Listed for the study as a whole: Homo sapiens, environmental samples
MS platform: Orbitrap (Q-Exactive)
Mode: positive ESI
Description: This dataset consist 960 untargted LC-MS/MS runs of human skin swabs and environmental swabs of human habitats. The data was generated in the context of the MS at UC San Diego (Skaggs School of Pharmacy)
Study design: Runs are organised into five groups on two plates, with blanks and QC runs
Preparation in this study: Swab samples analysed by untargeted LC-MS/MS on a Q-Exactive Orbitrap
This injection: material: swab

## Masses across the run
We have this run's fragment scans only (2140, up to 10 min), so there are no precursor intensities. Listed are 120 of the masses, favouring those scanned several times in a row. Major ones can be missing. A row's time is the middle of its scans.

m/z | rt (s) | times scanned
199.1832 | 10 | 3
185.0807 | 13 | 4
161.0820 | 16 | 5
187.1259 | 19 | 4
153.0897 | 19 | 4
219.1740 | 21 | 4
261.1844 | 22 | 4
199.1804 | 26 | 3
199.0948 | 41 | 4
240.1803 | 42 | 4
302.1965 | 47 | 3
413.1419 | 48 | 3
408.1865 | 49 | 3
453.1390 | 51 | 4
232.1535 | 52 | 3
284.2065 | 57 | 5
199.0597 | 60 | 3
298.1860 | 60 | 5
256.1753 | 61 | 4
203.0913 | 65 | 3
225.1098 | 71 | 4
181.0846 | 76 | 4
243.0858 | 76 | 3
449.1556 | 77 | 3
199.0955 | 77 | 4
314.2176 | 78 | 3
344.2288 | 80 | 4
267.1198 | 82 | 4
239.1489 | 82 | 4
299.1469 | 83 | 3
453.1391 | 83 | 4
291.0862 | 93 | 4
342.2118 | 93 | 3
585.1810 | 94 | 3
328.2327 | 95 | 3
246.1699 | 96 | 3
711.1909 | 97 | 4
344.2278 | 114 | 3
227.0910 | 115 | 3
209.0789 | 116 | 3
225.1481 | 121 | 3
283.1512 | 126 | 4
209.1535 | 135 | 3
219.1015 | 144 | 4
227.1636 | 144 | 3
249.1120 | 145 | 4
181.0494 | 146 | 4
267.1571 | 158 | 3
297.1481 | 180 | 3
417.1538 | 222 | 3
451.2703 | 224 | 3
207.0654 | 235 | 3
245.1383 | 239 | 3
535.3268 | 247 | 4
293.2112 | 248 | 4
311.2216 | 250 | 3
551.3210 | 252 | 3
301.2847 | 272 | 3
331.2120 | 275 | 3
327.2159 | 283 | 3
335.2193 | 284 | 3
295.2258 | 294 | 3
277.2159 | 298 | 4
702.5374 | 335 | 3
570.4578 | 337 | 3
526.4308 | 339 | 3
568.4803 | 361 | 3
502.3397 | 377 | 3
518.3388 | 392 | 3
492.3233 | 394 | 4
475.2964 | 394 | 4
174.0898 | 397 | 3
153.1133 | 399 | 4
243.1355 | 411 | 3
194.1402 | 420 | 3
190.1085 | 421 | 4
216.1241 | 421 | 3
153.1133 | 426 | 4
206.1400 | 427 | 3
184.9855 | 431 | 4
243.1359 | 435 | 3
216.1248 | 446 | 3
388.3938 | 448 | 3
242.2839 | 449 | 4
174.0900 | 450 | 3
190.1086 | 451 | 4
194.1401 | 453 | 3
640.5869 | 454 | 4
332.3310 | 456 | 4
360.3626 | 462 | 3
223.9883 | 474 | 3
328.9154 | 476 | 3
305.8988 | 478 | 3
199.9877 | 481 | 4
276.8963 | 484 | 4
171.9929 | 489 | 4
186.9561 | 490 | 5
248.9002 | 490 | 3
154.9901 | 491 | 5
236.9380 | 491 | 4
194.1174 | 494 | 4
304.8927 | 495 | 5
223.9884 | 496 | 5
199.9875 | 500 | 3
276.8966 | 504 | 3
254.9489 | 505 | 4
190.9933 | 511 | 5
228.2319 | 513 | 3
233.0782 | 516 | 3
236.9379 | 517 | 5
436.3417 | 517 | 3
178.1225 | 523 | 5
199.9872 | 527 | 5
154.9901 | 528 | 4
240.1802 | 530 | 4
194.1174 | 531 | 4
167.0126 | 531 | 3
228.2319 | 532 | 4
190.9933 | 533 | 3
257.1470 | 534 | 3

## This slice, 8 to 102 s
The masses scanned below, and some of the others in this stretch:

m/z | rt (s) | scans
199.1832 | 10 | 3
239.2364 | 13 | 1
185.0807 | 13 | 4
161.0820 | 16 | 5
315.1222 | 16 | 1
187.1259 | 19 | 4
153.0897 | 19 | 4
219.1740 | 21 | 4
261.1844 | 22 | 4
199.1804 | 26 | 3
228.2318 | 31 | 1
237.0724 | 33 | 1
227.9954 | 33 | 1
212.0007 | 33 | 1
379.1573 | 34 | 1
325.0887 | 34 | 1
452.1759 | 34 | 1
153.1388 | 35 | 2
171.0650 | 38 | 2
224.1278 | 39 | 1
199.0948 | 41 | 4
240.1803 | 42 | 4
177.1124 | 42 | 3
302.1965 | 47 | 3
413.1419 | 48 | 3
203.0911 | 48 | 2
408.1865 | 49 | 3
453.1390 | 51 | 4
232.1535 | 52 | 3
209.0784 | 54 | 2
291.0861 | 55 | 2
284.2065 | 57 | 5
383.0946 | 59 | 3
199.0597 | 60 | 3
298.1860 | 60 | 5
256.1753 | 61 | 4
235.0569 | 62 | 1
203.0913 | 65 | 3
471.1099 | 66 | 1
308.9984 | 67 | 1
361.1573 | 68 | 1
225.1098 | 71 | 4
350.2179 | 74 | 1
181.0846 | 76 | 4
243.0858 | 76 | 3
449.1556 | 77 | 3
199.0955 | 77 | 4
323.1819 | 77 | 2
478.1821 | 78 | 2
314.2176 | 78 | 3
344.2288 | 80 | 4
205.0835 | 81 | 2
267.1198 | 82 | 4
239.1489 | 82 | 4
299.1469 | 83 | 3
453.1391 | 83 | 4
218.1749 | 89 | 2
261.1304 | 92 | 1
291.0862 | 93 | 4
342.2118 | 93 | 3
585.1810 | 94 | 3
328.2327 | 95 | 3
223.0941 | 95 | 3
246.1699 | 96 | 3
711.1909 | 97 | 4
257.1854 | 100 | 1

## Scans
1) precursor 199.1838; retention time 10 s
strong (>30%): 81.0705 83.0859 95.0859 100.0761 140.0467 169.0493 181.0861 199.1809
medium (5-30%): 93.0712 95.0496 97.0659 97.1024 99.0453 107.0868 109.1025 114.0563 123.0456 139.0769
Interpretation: Unknown.

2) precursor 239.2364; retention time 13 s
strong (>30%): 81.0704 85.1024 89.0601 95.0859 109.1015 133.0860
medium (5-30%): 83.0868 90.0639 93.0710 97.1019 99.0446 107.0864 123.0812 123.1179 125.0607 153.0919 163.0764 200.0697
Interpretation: The ion is C16H31O+. A better scan would help confirm this.

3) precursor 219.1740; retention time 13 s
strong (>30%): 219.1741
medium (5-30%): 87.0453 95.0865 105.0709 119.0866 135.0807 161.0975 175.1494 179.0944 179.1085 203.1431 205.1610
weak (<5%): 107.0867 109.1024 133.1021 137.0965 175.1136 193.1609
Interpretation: Ion formula probably C15H23O+.

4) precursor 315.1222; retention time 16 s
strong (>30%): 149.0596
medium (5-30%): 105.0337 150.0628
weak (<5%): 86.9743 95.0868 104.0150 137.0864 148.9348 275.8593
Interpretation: Likely Diethylene glycol dibenzoate, O=C(OCCOCCOC(=O)c1ccccc1)c1ccccc1 or a close isomer (C18H18O5, [M+H]+).
Structure candidates for C18H18O5 [M+H]+, most likely first: Diethylene glycol dibenzoate, O=C(OCCOCCOC(=O)c1ccccc1)c1ccccc1, p=0.42; not listed, p=0.58
Peak assignments: 105.0337 = C7H5O+; 149.0596 = C9H9O2+

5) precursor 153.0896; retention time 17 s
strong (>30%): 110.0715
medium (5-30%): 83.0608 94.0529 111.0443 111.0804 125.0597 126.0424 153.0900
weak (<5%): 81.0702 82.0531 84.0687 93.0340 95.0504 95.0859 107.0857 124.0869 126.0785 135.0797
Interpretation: Likely formula C9H12O2 ([M+H]+, ion C9H13O2+).

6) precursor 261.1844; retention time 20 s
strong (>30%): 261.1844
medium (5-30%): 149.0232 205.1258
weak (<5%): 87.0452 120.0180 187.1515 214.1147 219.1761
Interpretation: Ion formula probably C17H25O2+. A better scan would help confirm this.

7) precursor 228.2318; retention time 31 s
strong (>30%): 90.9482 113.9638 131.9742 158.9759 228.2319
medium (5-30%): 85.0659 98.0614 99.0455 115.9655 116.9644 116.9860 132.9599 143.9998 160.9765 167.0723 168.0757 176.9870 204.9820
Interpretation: Ion formula probably C14H30NO+. A better scan would help confirm this. Some main peaks are unassigned, so the spectrum may be mixed.

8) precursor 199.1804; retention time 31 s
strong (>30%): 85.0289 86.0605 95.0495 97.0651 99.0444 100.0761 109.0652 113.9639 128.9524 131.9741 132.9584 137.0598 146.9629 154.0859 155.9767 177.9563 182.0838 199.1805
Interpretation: Ion formula probably C11H23N2O+. This ion alone may not settle the call. Some main peaks are unassigned, so the spectrum may be mixed.

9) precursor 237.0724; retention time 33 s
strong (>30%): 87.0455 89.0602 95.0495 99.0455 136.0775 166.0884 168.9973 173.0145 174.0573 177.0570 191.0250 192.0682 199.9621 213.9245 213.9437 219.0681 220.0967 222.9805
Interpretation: Fragments with one fitting formula: 95.0495 C6H7O+, 89.0602 C4H9O2+.

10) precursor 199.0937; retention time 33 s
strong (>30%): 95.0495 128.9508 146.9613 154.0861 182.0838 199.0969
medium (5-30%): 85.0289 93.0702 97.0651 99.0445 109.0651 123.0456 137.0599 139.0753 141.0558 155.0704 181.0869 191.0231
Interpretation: The ion is C10H15O4+.

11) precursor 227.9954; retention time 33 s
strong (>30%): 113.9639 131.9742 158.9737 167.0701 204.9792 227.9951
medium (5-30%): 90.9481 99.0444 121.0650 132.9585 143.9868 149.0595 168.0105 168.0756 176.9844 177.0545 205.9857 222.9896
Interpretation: Reads as iron adduct ion (FeC7H10NO4+).

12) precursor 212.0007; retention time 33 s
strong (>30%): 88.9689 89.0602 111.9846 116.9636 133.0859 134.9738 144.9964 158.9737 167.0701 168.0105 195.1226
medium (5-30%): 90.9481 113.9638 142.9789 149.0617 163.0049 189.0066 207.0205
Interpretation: Reads as iron adduct ion (FeC7H10NO3+).

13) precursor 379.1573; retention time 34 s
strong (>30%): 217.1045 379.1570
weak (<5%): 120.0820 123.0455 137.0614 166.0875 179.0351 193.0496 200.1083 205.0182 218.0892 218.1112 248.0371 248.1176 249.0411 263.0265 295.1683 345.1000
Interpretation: Likely formula C14H28O10 ([M+Na]+, ion C14H28NaO10+).
Structure candidates for C14H28O10 [M+Na]+, most likely first: OCCOCCOCCOCCOC1OC(CO)C(O)C(O)C1O, p=0.48; not listed, p=0.52
Peak assignments: 193.0496 = C10H9O4+; 217.1045 = C8H18NaO5+; 379.1570 = C14H28NaO10+ (precursor)

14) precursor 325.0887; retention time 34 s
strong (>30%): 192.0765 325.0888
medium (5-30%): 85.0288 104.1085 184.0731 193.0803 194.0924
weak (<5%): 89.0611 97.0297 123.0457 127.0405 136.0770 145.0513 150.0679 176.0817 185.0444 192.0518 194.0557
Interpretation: Ion formula probably C13H18NaO8+.
Peak assignments: 85.0288 = C4H5O2+; 325.0888 = C13H18NaO8+ (precursor)

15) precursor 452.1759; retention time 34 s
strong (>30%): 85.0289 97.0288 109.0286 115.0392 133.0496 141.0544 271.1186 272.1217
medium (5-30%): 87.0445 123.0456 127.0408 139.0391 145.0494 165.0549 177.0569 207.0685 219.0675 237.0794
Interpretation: [M+NH4]+ of C18H26O12; a weak lead is COc1cc(OC2OC(COC3OCC(O)(CO)C3O)C(O)C(O)C2O)ccc1O or something close to it.
Peak assignments: 85.0289 = C4H5O2+; 87.0445 = C4H7O2+; 97.0288 = C5H5O2+; 109.0286 = C6H5O2+; 115.0392 = C5H7O3+; 133.0496 = C5H9O4+; 139.0391 = C7H7O3+; 141.0544 = C7H9O3+; 145.0494 = C6H9O4+; 165.0549 = C9H9O3+; 177.0569 = C13H7N+•; 207.0685 = C14H9NO+•; 237.0794 = C15H11NO2+•; 271.1186 = C13H19O6+

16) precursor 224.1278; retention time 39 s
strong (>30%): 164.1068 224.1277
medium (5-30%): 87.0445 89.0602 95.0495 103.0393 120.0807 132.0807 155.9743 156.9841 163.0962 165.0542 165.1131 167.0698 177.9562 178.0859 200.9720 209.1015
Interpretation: Ion formula probably C12H18NO3+.
Peak assignments: 87.0445 = C4H7O2+; 95.0495 = C6H7O+; 103.0393 = C4H7O3+; 120.0807 = C8H10N+; 132.0807 = C9H10N+ (C3H8O3 lost); 164.1068 = C10H14NO+ (C2H4O2 lost); 165.0542 = C9H9O3+ (C3H9N lost); 167.0698 = C9H11O3+ (C3H7N lost); 178.0859 = C10H12NO2+ (C2H6O lost); 224.1277 = C12H18NO3+ (precursor)

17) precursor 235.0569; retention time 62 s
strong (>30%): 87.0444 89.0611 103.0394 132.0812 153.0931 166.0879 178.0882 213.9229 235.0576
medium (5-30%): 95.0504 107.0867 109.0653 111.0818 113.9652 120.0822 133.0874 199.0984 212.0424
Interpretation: Fragments with one fitting formula: 109.0653 C7H9O+, 103.0394 C4H7O3+, 87.0444 C4H7O2+.

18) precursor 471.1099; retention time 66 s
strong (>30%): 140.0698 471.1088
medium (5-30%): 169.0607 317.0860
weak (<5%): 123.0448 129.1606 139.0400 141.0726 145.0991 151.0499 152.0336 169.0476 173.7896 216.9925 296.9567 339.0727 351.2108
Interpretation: The ion is C18H24NaO13+. This ion alone may not settle the call.

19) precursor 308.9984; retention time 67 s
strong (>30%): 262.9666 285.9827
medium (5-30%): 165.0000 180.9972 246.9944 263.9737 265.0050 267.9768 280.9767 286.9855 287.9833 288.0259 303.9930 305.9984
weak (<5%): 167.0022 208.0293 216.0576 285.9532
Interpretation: Reads as iron adduct ion (FeC11H13N2O3S+).

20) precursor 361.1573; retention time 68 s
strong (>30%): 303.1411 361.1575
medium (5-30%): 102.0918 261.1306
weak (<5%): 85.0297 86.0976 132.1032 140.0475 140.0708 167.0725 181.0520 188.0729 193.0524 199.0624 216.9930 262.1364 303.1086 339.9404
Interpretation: Fragments with one fitting formula: 102.0918 C5H12NO+. Formula candidates: C19H25N2O3S+, score 0.47.

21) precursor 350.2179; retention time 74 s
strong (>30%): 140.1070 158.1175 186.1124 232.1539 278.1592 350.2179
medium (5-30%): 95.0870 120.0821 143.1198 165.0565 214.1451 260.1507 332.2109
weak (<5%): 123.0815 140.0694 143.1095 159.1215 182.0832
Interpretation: Formula candidates: C16H32NO7+, score 0.80. Assuming C16H32NO7+: fragment formulas: 278.1592 C12H24NO6+, 260.1507 C12H22NO5+, 232.1539 C11H22NO4+, 186.1124 C9H16NO3+, 158.1175 C8H16NO2+, 140.1070 C8H14NO+, 123.0815 C8H11O+.

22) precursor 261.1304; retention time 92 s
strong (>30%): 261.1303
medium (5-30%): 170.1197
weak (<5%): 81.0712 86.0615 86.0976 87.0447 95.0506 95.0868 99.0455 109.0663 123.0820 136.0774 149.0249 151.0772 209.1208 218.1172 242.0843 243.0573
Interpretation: Unknown.

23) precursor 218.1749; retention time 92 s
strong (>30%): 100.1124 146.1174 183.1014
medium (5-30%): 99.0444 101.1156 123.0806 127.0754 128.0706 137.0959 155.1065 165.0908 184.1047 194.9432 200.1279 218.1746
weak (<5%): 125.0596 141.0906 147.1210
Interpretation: Likely formula C11H23NO3 ([M+H]+, ion C11H24NO3+). Likely class: Carboxylic acids and derivatives.
Peak assignments: 99.0444 = C5H7O2+; 100.1124 = C6H14N+; 123.0806 = C8H11O+; 137.0959 = C9H13O+; 141.0906 = C8H13O2+; 146.1174 = C7H16NO2+ (C4H8O lost); 155.1065 = C9H15O2+; 218.1746 = C11H24NO3+ (precursor)

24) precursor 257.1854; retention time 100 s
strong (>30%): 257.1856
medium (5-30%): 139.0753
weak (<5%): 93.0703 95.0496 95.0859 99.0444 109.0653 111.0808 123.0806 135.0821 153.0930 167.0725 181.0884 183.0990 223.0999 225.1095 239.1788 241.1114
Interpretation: Ion formula probably C13H25N2O3+. This ion alone may not settle the call.

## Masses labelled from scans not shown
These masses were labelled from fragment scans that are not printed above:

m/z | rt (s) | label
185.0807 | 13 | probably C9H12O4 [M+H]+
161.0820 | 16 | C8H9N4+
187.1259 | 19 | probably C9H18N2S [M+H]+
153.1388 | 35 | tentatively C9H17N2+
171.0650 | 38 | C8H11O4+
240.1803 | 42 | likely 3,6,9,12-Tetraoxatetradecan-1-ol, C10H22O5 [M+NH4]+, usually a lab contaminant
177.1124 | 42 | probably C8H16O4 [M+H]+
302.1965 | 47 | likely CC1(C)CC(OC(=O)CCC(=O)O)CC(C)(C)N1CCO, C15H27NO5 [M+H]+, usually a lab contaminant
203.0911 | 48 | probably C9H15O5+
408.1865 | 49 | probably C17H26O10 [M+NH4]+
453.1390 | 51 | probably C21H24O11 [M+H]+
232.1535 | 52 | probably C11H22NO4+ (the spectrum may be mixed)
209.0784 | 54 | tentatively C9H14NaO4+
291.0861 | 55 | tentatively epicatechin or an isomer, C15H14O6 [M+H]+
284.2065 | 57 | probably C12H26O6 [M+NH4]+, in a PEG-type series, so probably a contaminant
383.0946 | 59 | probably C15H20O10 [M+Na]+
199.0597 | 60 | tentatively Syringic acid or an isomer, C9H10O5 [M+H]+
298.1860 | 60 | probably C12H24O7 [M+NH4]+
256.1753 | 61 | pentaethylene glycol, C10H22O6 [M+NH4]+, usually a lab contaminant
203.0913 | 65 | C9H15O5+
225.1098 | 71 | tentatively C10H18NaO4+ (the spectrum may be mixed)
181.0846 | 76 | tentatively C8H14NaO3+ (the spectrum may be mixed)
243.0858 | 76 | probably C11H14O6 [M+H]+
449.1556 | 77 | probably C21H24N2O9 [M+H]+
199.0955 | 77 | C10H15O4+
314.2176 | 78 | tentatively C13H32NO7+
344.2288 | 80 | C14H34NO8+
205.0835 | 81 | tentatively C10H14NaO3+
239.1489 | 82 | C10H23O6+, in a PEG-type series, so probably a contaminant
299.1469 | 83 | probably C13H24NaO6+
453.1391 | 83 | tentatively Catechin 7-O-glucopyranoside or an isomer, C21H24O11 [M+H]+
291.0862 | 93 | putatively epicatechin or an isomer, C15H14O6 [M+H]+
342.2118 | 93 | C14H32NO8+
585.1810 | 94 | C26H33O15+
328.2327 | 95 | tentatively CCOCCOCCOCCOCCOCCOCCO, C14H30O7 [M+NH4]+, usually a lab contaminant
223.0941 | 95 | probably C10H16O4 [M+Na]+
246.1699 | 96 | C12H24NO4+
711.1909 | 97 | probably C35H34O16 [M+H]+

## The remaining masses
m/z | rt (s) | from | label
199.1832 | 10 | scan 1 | unassigned
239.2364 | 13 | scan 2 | probably C16H31O+
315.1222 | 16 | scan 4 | likely Diethylene glycol dibenzoate or an isomer, C18H18O5 [M+H]+, usually a lab contaminant
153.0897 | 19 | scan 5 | probably C9H12O2 [M+H]+
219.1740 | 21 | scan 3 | tentatively C15H23O+
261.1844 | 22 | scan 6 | tentatively C17H25O2+
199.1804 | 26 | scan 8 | tentatively C11H23N2O+ (the spectrum may be mixed)
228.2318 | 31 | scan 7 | tentatively C14H30NO+ (the spectrum may be mixed)
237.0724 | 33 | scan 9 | unassigned
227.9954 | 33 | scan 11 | probably an iron adduct ion
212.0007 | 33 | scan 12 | probably an iron adduct ion
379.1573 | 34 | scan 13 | probably C14H28O10 [M+Na]+
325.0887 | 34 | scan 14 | tentatively C13H18NaO8+
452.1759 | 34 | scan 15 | tentatively COc1cc(OC2OC(COC3OCC(O)(CO)C3O)C(O)C(O)C2O)ccc1O or an isomer, C18H26O12 [M+NH4]+
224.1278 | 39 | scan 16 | tentatively C12H18NO3+
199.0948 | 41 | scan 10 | probably C10H15O4+
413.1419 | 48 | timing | probably [M+Na]+ of the molecule that gives 408.1865 (C17H26O10)
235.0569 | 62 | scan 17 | unassigned
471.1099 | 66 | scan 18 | probably C18H24NaO13+
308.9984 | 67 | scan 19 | probably an iron adduct ion
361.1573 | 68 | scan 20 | unassigned
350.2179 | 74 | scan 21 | unassigned
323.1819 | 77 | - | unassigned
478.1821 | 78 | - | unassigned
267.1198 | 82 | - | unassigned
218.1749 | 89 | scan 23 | probably C11H23NO3 [M+H]+
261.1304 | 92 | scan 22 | unassigned
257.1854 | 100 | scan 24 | tentatively C13H25N2O3+

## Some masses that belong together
- At 49 s, 2 masses probably come from one molecule, C17H26O10: 408.1865 [M+NH4]+ and 413.1419 [M+Na]+.